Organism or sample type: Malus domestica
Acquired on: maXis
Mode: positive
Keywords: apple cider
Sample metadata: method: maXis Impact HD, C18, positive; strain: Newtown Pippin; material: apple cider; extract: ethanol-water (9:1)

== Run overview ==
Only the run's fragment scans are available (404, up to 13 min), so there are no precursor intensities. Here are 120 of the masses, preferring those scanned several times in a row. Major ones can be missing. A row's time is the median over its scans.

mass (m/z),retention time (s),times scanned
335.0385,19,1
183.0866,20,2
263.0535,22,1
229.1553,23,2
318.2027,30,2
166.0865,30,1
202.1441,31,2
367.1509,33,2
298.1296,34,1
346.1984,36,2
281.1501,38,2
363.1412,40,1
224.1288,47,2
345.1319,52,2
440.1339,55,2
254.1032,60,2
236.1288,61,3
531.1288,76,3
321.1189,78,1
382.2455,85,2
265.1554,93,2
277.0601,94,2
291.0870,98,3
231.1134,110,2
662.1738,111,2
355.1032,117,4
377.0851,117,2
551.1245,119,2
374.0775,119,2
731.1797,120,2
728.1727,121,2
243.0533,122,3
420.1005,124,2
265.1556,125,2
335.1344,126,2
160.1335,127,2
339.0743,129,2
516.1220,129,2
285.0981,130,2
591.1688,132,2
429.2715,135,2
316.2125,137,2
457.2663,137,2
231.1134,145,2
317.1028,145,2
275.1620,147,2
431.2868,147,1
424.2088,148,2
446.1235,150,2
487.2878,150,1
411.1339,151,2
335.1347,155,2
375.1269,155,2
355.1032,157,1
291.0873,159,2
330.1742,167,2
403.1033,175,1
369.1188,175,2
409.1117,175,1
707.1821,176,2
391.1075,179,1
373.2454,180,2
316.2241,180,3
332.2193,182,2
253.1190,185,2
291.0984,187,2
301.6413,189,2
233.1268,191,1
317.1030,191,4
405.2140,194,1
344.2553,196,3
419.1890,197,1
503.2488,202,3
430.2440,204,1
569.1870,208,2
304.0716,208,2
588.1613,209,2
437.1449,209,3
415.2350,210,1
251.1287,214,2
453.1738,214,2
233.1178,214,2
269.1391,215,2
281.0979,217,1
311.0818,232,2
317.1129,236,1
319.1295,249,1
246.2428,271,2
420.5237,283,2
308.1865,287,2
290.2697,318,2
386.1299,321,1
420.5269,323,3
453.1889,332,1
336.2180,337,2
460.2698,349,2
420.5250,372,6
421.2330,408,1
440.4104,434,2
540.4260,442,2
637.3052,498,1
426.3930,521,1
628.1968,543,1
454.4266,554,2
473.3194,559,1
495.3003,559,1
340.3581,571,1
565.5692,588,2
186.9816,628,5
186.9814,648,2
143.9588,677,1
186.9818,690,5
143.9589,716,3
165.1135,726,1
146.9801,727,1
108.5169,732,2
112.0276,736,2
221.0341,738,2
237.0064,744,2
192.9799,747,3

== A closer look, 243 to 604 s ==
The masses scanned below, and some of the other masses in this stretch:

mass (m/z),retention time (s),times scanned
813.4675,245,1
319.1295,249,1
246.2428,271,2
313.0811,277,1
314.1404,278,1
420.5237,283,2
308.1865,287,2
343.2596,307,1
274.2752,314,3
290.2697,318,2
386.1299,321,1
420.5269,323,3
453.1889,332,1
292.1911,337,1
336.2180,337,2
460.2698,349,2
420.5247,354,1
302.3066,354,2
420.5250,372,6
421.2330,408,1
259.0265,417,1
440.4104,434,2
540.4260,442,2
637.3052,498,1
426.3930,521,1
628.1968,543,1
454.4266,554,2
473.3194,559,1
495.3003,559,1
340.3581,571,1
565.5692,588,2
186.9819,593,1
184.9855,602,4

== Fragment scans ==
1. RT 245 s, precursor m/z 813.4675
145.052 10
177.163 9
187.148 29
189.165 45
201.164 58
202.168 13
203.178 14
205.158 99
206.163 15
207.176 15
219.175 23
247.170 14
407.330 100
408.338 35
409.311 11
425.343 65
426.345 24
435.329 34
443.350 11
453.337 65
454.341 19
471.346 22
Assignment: Tentatively CC1(C)CCC2(C(=O)OC3OC(COC4OC(CO)C(O)C(O)C4O)C(O)C(O)C3O)CCC3(C)C(=CCC4C5(C)CC(O)C(O)C(C)(C)C5CCC43C)C2C1O or a related isomer (C42H68O15, [M+H]+). Confidence 0.52. Class: Prenol lipids.
Fragment ions: 177.163 C13H21+ | 187.148 C14H19+ | 201.164 C15H21+ | 203.178 C15H23+ | 205.158 C14H21O+ | 247.170 C16H23O2+ | 407.330 C29H43O+ | 408.338 C29H44O+• | 409.311 C28H41O2+ | 435.329 C23H47O7+ | 443.350 C29H47O3+ | 453.337 C30H45O3+ | 471.346 C30H47O4+

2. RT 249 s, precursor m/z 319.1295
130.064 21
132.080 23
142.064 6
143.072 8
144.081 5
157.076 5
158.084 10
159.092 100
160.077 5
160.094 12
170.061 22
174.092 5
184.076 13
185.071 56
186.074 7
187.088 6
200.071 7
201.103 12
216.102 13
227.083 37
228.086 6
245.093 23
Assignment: C16H19N2O5+; most likely C16H18N2O5 as [M+H]+. No structure assigned. This ion alone may not settle the call. Confidence 0.82.
Fragment ions: 130.064 C9H8N+ | 132.080 C9H10N+ | 144.081 C10H10N+ | 157.076 C10H9N2+ | 159.092 C10H11N2+ | 170.061 C11H8NO+ | 174.092 C11H12NO+ | 184.076 C12H10NO+ | 185.071 C11H9N2O+ | 200.071 C12H10NO2+ | 216.102 C13H14NO2+

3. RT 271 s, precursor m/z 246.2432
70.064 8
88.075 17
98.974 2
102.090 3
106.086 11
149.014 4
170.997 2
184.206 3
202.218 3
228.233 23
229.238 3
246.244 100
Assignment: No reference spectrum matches. Formula candidates: C14H32NO2+, score 0.90. If right, neutral C14H31NO2, [M+H]+. If C14H32NO2+: assigned ions: 228.233 C14H30NO+, 184.206 C12H26N+, 106.086 C4H12NO2+, 88.075 C4H10NO+, 70.064 C4H8N+.

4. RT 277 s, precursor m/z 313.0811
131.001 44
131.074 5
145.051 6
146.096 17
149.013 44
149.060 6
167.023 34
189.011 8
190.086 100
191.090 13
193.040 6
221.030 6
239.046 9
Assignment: Reads as metal adduct ion. This scan alone may not settle the call. Confidence 0.81.

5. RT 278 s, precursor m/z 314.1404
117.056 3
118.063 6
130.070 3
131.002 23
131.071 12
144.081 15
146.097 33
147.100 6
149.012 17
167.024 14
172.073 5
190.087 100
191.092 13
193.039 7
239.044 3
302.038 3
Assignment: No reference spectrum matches. Formula: undetermined. Low-mass fragments fit 146.097 C10H12N+, 144.081 C10H10N+.

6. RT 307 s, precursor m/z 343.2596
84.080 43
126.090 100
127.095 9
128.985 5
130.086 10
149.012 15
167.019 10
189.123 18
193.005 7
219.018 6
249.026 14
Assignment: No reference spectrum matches. Formula: undetermined. Low-mass fragments fit 130.086 C6H12NO2+, 84.080 C5H10N+.

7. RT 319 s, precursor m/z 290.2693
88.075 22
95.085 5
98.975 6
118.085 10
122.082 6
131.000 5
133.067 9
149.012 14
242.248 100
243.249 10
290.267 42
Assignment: Best ion formula, uncertain: C16H36NO3+. This scan alone may not settle the call. Confidence 0.77.
Fragment ions: 88.075 C4H10NO+ | 95.085 C7H11+ | 242.248 C15H32NO+ | 290.267 C16H36NO3+ precursor

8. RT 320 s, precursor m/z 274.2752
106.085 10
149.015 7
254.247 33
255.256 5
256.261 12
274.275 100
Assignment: Composition C16H36NO2+; not identified further.

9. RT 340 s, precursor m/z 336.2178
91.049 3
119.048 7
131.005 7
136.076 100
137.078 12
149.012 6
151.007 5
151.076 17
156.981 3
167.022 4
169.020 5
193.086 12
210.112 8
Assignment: Likely C10:0 N-Acyl Tyrosine, CCCCCCCCCC(=O)NC(Cc1ccc(O)cc1)C(=O)O (C19H29NO4, [M+H]+). Confidence 0.80. Class: Carboxylic acids and derivatives. This scan alone may not settle the call.
Chance of each structure for C19H29NO4 [M+H]+: C10:0 N-Acyl Tyrosine, CCCCCCCCCC(=O)NC(Cc1ccc(O)cc1)C(=O)O: 80% | other: 20%
Fragment ions: 119.048 C8H7O+ | 136.076 C8H10NO+ tyrosine immonium | 151.076 C9H11O2+ | 193.086 C11H13O3+ | 210.112 C11H16NO3+

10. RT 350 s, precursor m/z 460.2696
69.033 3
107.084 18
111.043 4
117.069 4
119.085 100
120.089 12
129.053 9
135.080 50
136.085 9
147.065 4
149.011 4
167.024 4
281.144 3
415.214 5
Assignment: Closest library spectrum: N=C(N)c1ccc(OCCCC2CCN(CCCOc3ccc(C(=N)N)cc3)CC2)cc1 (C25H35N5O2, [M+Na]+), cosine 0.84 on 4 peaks; too weak to name it. Formula: undetermined. Low-mass fragments fit 119.085 C9H11+.

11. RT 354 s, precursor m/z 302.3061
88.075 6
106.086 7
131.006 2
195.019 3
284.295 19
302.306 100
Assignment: C18H40NO2+; most likely C18H39NO2 as [M+H]+. No structure assigned. Confidence 0.90.
Chance of each structure for C18H39NO2 [M+H]+: 2,2'-(Tetradecylimino)diethanol, CCCCCCCCCCCCCCN(CCO)CCO: 35% | other: 65%
Fragment ions: 88.075 C4H10NO+ | 106.086 C4H12NO2+ | 284.295 C18H38NO+ | 302.306 C18H40NO2+ precursor

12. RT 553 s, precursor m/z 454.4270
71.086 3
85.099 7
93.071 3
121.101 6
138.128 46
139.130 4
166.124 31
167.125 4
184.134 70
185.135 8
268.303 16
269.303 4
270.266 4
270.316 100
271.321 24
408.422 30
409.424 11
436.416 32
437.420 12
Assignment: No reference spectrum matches. Formula: undetermined. Mass differences fit H2O to 436.416. Low-mass fragments fit 138.128 C9H16N+, 121.101 C9H13+.

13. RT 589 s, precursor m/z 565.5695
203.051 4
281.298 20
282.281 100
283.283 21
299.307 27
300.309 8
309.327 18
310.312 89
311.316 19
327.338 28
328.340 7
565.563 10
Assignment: Best ion formula, uncertain: C36H73N2O2+. The call may need more than this one scan.

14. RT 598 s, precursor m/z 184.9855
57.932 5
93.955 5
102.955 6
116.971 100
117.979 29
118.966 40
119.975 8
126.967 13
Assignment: Reads as inorganic or metal-containing ion. Confidence 0.80.

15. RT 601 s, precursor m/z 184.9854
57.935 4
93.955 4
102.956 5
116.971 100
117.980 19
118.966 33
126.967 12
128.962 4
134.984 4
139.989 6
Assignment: Reads as inorganic or metal-containing ion. Confidence 0.80.

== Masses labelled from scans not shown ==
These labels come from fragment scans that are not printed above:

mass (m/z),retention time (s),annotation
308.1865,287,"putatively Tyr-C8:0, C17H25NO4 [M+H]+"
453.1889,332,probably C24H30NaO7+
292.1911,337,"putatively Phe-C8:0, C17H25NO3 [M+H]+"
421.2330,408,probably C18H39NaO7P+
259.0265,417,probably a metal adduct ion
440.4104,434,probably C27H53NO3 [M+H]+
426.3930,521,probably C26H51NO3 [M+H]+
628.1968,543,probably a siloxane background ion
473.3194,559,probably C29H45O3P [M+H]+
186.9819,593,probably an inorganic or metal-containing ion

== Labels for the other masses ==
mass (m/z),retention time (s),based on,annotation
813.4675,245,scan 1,"tentatively CC1(C)CCC2(C(=O)OC3OC(COC4OC(CO)C(O)C(O)C4O)C(O)C(O)C3O)CCC3(C)C(=CCC4C5(C)CC(O)C(O)C(C)(C)C5CCC43C)C2C1O or an isomer, C42H68O15 [M+H]+"
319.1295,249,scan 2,probably C16H18N2O5 [M+H]+
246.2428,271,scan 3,unlabelled
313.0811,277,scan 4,probably a metal adduct ion
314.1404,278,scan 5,unlabelled
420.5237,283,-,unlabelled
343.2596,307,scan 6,unlabelled
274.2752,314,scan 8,probably C16H36NO2+
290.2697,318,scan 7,tentatively C16H36NO3+
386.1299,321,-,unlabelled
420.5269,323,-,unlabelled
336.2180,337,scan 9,"likely C10:0 N-Acyl Tyrosine, C19H29NO4 [M+H]+"
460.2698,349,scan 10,unlabelled
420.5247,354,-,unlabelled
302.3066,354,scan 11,probably C18H39NO2 [M+H]+
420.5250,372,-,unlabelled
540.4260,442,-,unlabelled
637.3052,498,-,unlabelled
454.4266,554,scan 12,unlabelled
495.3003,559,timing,probably [M+Na]+ of the molecule that gives 473.3194 (C29H45O3P)
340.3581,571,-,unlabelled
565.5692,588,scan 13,tentatively C36H73N2O2+
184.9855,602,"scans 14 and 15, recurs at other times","probably an inorganic or metal-containing ion (perhaps background, or a peak's tail)"

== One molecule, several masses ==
- At 559 s, 2 masses probably come from one molecule, C29H45O3P: 473.3194 [M+H]+ and 495.3003 [M+Na]+.